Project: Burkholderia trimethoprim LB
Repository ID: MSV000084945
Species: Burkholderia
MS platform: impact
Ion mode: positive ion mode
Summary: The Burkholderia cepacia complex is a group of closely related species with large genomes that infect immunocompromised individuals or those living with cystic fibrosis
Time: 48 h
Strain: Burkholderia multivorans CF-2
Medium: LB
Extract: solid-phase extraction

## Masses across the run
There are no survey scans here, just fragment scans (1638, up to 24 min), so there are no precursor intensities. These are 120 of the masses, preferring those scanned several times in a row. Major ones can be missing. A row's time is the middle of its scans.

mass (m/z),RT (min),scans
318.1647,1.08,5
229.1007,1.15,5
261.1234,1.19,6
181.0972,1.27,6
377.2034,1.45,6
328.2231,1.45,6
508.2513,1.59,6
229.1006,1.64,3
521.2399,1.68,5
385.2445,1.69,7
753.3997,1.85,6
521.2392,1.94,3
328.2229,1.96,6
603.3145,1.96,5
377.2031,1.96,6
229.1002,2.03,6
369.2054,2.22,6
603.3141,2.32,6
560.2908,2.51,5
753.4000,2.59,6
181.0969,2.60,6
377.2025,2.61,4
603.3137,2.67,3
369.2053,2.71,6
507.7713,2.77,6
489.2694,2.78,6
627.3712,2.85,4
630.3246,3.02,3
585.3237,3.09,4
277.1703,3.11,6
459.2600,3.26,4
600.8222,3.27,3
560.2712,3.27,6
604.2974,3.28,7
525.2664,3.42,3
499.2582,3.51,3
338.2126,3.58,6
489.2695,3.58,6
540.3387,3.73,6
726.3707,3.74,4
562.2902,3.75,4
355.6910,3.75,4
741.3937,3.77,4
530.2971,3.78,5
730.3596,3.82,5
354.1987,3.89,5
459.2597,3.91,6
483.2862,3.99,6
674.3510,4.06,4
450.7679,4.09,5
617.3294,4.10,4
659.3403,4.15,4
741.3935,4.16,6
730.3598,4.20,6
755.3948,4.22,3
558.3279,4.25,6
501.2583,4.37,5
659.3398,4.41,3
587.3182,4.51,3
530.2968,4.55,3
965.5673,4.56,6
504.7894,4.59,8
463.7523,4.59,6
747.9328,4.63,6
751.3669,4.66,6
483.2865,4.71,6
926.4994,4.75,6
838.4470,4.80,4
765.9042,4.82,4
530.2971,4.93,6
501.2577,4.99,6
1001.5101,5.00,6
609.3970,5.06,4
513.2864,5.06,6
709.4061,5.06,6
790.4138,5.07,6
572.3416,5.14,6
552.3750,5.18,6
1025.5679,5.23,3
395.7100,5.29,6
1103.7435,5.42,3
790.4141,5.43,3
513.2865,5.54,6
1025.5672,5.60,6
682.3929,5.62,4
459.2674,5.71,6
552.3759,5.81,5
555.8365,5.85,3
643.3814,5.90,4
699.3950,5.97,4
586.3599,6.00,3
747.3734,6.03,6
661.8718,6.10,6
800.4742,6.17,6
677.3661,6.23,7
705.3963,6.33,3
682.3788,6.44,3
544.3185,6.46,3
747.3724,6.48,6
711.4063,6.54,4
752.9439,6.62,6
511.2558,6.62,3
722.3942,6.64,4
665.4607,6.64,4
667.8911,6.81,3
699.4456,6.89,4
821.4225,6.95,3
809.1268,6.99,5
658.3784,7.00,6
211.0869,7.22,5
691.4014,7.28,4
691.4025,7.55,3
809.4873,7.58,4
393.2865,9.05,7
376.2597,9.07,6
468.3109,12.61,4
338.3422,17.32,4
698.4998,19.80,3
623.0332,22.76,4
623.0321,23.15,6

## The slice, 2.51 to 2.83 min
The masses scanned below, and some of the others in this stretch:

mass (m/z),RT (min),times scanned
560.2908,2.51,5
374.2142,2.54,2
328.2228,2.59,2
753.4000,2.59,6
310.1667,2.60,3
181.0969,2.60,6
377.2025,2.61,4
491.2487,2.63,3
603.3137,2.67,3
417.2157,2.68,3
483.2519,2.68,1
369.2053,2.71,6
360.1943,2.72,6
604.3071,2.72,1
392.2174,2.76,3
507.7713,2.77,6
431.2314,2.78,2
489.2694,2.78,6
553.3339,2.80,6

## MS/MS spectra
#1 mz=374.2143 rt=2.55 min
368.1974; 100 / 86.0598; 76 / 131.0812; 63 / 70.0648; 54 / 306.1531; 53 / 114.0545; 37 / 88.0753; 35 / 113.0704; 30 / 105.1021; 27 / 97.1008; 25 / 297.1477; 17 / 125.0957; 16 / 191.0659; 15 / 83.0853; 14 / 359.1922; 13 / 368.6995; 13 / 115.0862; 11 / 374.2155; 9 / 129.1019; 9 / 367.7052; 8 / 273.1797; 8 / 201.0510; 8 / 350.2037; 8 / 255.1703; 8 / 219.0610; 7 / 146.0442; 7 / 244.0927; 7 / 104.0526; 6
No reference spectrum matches. Formula: undetermined. Losses from the precursor: C5H8 to 306.1531. By mass alone: 131.0812 C5H11N2O2+, 115.0862 C5H11N2O+, 114.0545 C5H8NO2+, 113.0704 C5H9N2O+, 105.1021 C4H13N2O+, 97.1008 C7H13+, 88.0753 C4H10NO+, 86.0598 C4H8NO+, 83.0853 C6H11+, 70.0648 C4H8N+.

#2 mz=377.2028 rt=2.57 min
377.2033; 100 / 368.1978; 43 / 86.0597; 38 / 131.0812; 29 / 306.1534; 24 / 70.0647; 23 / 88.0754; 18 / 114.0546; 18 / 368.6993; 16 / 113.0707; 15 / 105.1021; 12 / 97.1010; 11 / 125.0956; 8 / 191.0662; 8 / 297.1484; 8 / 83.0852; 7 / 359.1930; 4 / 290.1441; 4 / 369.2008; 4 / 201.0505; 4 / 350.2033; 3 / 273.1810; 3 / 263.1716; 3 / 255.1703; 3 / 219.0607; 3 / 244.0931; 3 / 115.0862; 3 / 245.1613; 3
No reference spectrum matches. Formula: undetermined. By mass alone: 131.0812 C5H11N2O2+, 115.0862 C5H11N2O+, 114.0546 C5H8NO2+, 113.0707 C5H9N2O+, 105.1021 C4H13N2O+, 97.1010 C7H13+, 88.0754 C4H10NO+, 86.0597 C4H8NO+, 83.0852 C6H11+, 70.0647 C4H8N+.

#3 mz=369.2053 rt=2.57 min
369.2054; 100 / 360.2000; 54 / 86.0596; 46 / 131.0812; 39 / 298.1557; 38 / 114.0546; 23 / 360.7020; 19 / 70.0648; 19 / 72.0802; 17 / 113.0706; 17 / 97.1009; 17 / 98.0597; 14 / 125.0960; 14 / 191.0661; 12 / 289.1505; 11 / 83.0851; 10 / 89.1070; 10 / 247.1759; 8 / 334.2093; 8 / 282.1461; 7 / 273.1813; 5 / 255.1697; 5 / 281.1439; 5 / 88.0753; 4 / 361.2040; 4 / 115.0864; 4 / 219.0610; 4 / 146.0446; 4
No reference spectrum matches. Formula: undetermined. By mass alone: 131.0812 C5H11N2O2+, 115.0864 C5H11N2O+, 114.0546 C5H8NO2+, 113.0706 C5H9N2O+, 97.1009 C7H13+, 89.1070 C4H13N2+, 88.0753 C4H10NO+, 86.0596 C4H8NO+, 83.0851 C6H11+, 72.0802 C4H10N+, 70.0648 C4H8N+.

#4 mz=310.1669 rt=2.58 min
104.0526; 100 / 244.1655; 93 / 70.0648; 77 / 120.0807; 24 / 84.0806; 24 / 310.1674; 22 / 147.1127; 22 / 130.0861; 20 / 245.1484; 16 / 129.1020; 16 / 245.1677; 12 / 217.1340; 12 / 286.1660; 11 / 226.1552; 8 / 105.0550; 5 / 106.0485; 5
The ion is C16H24NO5+. May be an in-source fragment.

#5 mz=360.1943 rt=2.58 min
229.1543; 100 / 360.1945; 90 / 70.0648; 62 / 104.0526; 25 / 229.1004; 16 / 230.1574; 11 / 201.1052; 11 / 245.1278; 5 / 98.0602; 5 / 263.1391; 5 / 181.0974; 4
C16H30N3O4S+; most likely C16H29N3O4S as [M+H]+. No structure assigned. Estimated probability 0.77.
Assigned peaks:
- 360.1945 precursor
- 263.1391 C14H19N2O3+
- 245.1278 C14H17N2O2+
- 229.1543 C11H21N2O3+
- 229.1004 C10H17N2O2S+
- 201.1052 C9H17N2OS+
- 181.0974 C9H13N2O2+
- 104.0526 C4H10NS+
- 98.0602 C5H8NO+
- 70.0648 C4H8N+
Chance of each structure for C16H29N3O4S [M+H]+:
- 19% Met-Pro-Ile, CCC(C)C(NC(=O)C1CCCN1C(=O)C(N)CCSC)C(=O)O
- 8% Met-Pro-Leu, CSCCC(N)C(=O)N1CCCC1C(=O)NC(CC(C)C)C(=O)O
- 7% Met-Ile-Pro, CCC(C)C(NC(=O)C(N)CCSC)C(=O)N1CCCC1C(=O)O
- 3% Met-Leu-Pro, CSCCC(N)C(=O)NC(CC(C)C)C(=O)N1CCCC1C(=O)O
- 63% other

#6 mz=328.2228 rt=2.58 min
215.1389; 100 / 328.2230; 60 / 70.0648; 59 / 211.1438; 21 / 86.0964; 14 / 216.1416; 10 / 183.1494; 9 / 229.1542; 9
C16H30N3O4+; most likely C16H29N3O4 as [M+H]+. No structure assigned. Estimated probability 1.00. Class: Carboxylic acids and derivatives.
Assigned peaks:
- 328.2230 precursor
- 229.1542 C11H21N2O3+ (C5H9NO lost)
- 215.1389 C10H19N2O3+
- 86.0964 C5H12N+
- 70.0648 C4H8N+
Chance of each structure for C16H29N3O4 [M+H]+:
- 28% Ile-Pro-Val, CCC(C)C(N)C(=O)N1CCCC1C(=O)NC(C(=O)O)C(C)C
- 10% Leu-Pro-Val, CC(C)CC(N)C(=O)N1CCCC1C(=O)NC(C(=O)O)C(C)C
- 3% CCC(C)C(NC(=O)C1CCCN1C(=O)C(N)C(C)C)C(=O)O
- 59% other

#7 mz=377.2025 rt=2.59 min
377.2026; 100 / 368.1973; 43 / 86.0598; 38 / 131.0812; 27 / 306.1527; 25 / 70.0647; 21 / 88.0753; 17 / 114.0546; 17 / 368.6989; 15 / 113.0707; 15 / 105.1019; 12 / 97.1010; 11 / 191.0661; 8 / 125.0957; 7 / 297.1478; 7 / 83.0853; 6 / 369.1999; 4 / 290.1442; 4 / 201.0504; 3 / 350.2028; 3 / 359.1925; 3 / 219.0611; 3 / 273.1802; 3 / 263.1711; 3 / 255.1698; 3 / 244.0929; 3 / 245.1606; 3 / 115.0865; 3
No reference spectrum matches. Formula: undetermined. By mass alone: 131.0812 C5H11N2O2+, 115.0865 C5H11N2O+, 114.0546 C5H8NO2+, 113.0707 C5H9N2O+, 105.1019 C4H13N2O+, 97.1010 C7H13+, 88.0753 C4H10NO+, 86.0598 C4H8NO+, 83.0853 C6H11+, 70.0647 C4H8N+.

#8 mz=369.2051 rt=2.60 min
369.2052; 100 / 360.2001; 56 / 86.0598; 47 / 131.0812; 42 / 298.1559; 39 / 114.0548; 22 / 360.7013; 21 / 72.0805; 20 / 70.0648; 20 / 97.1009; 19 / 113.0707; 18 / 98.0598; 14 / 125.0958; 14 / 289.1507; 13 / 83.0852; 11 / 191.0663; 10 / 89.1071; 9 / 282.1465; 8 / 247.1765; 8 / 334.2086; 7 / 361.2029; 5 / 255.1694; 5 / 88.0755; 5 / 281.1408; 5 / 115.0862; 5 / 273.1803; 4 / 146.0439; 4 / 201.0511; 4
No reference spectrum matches. Formula: undetermined. By mass alone: 131.0812 C5H11N2O2+, 115.0862 C5H11N2O+, 114.0548 C5H8NO2+, 113.0707 C5H9N2O+, 97.1009 C7H13+, 89.1071 C4H13N2+, 88.0755 C4H10NO+, 86.0598 C4H8NO+, 83.0852 C6H11+, 72.0805 C4H10N+, 70.0648 C4H8N+.

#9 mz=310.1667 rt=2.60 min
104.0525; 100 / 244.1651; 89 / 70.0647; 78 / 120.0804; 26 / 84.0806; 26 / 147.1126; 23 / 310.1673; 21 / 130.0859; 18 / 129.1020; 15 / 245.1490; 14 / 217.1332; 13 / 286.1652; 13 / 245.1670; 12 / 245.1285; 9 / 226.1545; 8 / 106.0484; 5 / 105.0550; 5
The ion is C16H24NO5+. May be an in-source fragment.

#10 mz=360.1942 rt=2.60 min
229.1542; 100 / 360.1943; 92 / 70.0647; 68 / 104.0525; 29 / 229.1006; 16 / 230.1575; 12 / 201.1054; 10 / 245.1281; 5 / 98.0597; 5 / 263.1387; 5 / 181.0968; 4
C16H30N3O4S+; most likely C16H29N3O4S as [M+H]+. No structure assigned. Estimated probability 0.77.
Assigned peaks:
- 360.1943 precursor
- 263.1387 C14H19N2O3+
- 245.1281 C14H17N2O2+
- 229.1542 C11H21N2O3+
- 229.1006 C10H17N2O2S+
- 201.1054 C9H17N2OS+
- 181.0968 C9H13N2O2+
- 104.0525 C4H10NS+
- 98.0597 C5H8NO+
- 70.0647 C4H8N+
Chance of each structure for C16H29N3O4S [M+H]+:
- 19% Met-Pro-Ile, CCC(C)C(NC(=O)C1CCCN1C(=O)C(N)CCSC)C(=O)O
- 8% Met-Pro-Leu, CSCCC(N)C(=O)N1CCCC1C(=O)NC(CC(C)C)C(=O)O
- 7% Met-Ile-Pro, CCC(C)C(NC(=O)C(N)CCSC)C(=O)N1CCCC1C(=O)O
- 3% Met-Leu-Pro, CSCCC(N)C(=O)NC(CC(C)C)C(=O)N1CCCC1C(=O)O
- 63% other

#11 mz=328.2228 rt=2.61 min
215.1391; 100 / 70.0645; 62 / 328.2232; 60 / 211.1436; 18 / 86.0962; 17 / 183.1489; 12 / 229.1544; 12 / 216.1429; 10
C16H30N3O4+; most likely C16H29N3O4 as [M+H]+. No structure assigned. Estimated probability 0.99.
Assigned peaks:
- 328.2232 precursor
- 229.1544 C11H21N2O3+ (C5H9NO lost)
- 215.1391 C10H19N2O3+
- 86.0962 C5H12N+
- 70.0645 C4H8N+
Chance of each structure for C16H29N3O4 [M+H]+:
- 28% Ile-Pro-Val, CCC(C)C(N)C(=O)N1CCCC1C(=O)NC(C(=O)O)C(C)C
- 10% Leu-Pro-Val, CC(C)CC(N)C(=O)N1CCCC1C(=O)NC(C(=O)O)C(C)C
- 3% CCC(C)C(NC(=O)C1CCCN1C(=O)C(N)C(C)C)C(=O)O
- 59% other

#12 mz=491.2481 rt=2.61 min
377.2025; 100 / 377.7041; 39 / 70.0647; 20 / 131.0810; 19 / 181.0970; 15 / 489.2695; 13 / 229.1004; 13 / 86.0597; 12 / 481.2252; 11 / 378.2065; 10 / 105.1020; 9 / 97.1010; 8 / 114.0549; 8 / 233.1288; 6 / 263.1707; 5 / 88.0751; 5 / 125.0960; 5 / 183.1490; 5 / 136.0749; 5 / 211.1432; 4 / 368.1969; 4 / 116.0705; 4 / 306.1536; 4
Tentative composition C22H36N4NaO7+. This ion alone may not settle the call. Estimated probability 0.51.
Assigned peaks:
- 368.1969 C21H26N3O3+
- 263.1707 C10H23N4O4+
- 229.1004 C18H13+
- 181.0970 C9H13N2O2+
- 136.0749 C8H10NO+
- 131.0810 C5H11N2O2+
- 125.0960 C8H13O+
- 116.0705 C5H10NO2+
- 114.0549 C5H8NO2+
- 105.1020 C4H13N2O+
- 97.1010 C7H13+
- 88.0751 C4H10NO+
- 86.0597 C4H8NO+
- 70.0647 C4H8N+

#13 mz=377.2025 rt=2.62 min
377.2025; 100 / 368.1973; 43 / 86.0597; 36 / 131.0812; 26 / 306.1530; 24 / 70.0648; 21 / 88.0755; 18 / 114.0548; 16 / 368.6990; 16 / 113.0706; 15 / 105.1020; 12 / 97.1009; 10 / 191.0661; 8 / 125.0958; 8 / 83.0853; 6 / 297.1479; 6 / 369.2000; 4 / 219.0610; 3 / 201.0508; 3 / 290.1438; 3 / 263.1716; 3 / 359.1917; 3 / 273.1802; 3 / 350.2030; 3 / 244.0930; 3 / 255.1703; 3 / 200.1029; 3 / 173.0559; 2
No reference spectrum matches. Formula: undetermined. By mass alone: 131.0812 C5H11N2O2+, 114.0548 C5H8NO2+, 113.0706 C5H9N2O+, 105.1020 C4H13N2O+, 97.1009 C7H13+, 88.0755 C4H10NO+, 86.0597 C4H8NO+, 83.0853 C6H11+, 70.0648 C4H8N+.

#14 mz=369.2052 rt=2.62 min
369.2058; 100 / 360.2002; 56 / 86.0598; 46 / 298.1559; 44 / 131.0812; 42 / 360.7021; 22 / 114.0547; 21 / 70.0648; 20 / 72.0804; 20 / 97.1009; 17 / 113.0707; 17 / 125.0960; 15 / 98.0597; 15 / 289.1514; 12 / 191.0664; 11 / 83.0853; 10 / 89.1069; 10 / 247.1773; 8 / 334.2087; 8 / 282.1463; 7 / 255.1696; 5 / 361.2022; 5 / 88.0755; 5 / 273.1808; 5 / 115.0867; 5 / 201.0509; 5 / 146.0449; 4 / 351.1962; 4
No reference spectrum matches. Formula: undetermined. By mass alone: 131.0812 C5H11N2O2+, 115.0867 C5H11N2O+, 114.0547 C5H8NO2+, 113.0707 C5H9N2O+, 97.1009 C7H13+, 89.1069 C4H13N2+, 88.0755 C4H10NO+, 86.0598 C4H8NO+, 83.0853 C6H11+, 72.0804 C4H10N+, 70.0648 C4H8N+.

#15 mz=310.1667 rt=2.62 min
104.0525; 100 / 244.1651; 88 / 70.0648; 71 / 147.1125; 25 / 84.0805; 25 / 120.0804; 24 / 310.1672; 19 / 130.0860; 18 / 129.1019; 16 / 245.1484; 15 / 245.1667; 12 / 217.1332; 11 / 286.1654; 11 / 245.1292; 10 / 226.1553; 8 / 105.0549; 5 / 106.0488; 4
Tentative composition C16H24NO5+. May be an in-source fragment.

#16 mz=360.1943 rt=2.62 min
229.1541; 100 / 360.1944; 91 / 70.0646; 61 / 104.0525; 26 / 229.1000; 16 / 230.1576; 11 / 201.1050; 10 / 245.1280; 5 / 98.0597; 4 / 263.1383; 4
C16H30N3O4S+; most likely C16H29N3O4S as [M+H]+. No structure assigned. Estimated probability 0.77.
Assigned peaks:
- 360.1944 precursor
- 263.1383 C14H19N2O3+
- 245.1280 C14H17N2O2+
- 229.1541 C11H21N2O3+
- 229.1000 C10H17N2O2S+
- 201.1050 C9H17N2OS+
- 104.0525 C4H10NS+
- 98.0597 C5H8NO+
- 70.0646 C4H8N+
Chance of each structure for C16H29N3O4S [M+H]+:
- 19% Met-Pro-Ile, CCC(C)C(NC(=O)C1CCCN1C(=O)C(N)CCSC)C(=O)O
- 8% Met-Pro-Leu, CSCCC(N)C(=O)N1CCCC1C(=O)NC(CC(C)C)C(=O)O
- 7% Met-Ile-Pro, CCC(C)C(NC(=O)C(N)CCSC)C(=O)N1CCCC1C(=O)O
- 3% Met-Leu-Pro, CSCCC(N)C(=O)NC(CC(C)C)C(=O)N1CCCC1C(=O)O
- 63% other

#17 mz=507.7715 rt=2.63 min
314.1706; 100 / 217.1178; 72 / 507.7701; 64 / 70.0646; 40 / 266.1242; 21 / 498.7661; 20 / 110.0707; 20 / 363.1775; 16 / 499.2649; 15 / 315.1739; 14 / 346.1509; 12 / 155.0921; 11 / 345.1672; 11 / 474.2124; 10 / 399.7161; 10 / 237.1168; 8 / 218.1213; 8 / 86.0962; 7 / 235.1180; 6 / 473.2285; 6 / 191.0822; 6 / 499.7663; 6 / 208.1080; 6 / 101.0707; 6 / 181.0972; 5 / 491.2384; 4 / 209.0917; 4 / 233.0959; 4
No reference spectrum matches. Formula: undetermined. By mass alone: 155.0921 C6H11N4O+, 110.0707 C5H8N3+, 101.0707 C4H9N2O+, 86.0962 C5H12N+, 70.0646 C4H8N+.

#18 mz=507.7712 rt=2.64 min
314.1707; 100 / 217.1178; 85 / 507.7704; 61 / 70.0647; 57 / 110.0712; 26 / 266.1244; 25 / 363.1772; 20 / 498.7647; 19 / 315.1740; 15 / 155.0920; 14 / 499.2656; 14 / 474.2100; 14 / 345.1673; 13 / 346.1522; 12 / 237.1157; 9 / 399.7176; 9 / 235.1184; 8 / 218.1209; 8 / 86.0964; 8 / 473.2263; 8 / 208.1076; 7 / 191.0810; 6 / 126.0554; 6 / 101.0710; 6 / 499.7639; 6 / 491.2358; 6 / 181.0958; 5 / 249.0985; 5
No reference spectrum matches. Formula: undetermined. By mass alone: 155.0920 C6H11N4O+, 126.0554 C6H8NO2+, 101.0710 C4H9N2O+, 86.0964 C5H12N+, 70.0647 C4H8N+.

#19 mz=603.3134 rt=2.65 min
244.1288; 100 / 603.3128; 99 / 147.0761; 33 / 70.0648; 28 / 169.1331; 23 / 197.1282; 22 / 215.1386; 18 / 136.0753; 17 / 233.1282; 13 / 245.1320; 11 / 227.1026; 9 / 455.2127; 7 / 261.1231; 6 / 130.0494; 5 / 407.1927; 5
[M+H]+ of C29H42N6O8; probably CC(C)C(N)C(=O)N1CCCC1C(=O)NC(Cc1ccc(O)cc1)C(=O)N1CCCC1C(=O)NC(CCC(N)=O)C(=O)O or a near isomer. Estimated probability 0.79. Class: Polypeptides.
Assigned peaks:
- 603.3128 precursor
- 455.2127 C20H31N4O8+
- 407.1927 C19H27N4O6+
- 261.1231 C14H17N2O3+
- 244.1288 C10H18N3O4+
- 233.1282 C13H17N2O2+
- 215.1386 C10H19N2O3+
- 197.1282 C10H17N2O2+
- 169.1331 C9H17N2O+
- 147.0761 C5H11N2O3+
- 136.0753 C8H10NO+
- 130.0494 C5H8NO3+
- 70.0648 C4H8N+

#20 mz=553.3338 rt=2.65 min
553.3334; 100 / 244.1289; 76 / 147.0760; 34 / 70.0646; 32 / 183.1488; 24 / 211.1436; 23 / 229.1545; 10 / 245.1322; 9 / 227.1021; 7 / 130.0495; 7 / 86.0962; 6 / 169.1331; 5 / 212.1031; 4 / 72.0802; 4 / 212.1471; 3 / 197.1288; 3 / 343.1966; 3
Tentatively CC(C)CC(N)C(=O)N1CCCC1C(=O)NC(C(=O)N1CCCC1C(=O)NC(CCC(N)=O)C(=O)O)C(C)C or a related isomer (C26H44N6O7, [M+H]+). Estimated probability 0.53.
Assigned peaks:
- 553.3334 precursor
- 343.1966 C15H27N4O5+
- 244.1289 C10H18N3O4+
- 229.1545 C11H21N2O3+
- 227.1021 C10H15N2O4+
- 212.1031 C9H14N3O3+
- 197.1288 C10H17N2O2+
- 169.1331 C9H17N2O+
- 147.0760 C5H11N2O3+
- 130.0495 C5H8NO3+
- 86.0962 C5H12N+
- 72.0802 C4H10N+
- 70.0646 C4H8N+

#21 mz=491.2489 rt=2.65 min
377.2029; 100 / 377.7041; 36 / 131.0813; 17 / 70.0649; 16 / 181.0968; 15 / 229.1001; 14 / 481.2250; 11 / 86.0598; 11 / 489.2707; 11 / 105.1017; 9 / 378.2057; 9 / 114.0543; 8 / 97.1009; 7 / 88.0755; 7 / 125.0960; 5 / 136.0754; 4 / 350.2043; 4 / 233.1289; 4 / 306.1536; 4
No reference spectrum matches. Formula: undetermined. By mass alone: 114.0543 C5H8NO2+, 105.1017 C4H13N2O+, 97.1009 C7H13+, 88.0755 C4H10NO+, 86.0598 C4H8NO+, 70.0649 C4H8N+.

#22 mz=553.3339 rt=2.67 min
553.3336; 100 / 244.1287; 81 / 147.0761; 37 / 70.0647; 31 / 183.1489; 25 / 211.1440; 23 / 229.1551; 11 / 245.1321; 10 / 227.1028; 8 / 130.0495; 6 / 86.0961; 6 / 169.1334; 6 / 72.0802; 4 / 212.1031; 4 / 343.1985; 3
Tentatively CC(C)CC(N)C(=O)N1CCCC1C(=O)NC(C(=O)N1CCCC1C(=O)NC(CCC(N)=O)C(=O)O)C(C)C or a related isomer (C26H44N6O7, [M+H]+). Estimated probability 0.54.
Assigned peaks:
- 553.3336 precursor
- 244.1287 C10H18N3O4+
- 229.1551 C11H21N2O3+
- 212.1031 C9H14N3O3+
- 169.1334 C9H17N2O+
- 147.0761 C5H11N2O3+
- 130.0495 C5H8NO3+
- 86.0961 C5H12N+
- 72.0802 C4H10N+
- 70.0647 C4H8N+

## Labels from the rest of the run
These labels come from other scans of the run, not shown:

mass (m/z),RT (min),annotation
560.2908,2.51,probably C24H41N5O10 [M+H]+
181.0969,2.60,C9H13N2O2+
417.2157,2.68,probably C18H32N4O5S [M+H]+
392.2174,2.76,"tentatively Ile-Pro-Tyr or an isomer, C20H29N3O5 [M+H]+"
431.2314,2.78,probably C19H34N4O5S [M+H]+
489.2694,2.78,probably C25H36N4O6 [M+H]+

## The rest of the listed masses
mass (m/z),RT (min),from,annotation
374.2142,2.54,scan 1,unknown
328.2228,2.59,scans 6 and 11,probably C16H29N3O4 [M+H]+
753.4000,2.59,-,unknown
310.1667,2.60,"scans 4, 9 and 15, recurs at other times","probably C16H24NO5+ (perhaps background, or a peak's tail)"
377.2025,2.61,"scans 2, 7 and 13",unknown
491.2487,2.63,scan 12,tentatively C22H36N4NaO7+
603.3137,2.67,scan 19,"likely CC(C)C(N)C(=O)N1CCCC1C(=O)NC(Cc1ccc(O)cc1)C(=O)N1CCCC1C(=O)NC(CCC(N)=O)C(=O)O or an isomer, C29H42N6O8 [M+H]+"
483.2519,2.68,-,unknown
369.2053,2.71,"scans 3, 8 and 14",unknown
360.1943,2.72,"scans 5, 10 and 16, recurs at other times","probably C16H29N3O4S [M+H]+ (perhaps background, or a peak's tail)"
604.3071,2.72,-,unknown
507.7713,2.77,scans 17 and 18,unknown
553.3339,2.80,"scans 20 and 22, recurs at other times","tentatively CC(C)CC(N)C(=O)N1CCCC1C(=O)NC(C(=O)N1CCCC1C(=O)NC(CCC(N)=O)C(=O)O)C(C)C or an isomer, C26H44N6O7 [M+H]+ (perhaps background, or a peak's tail)"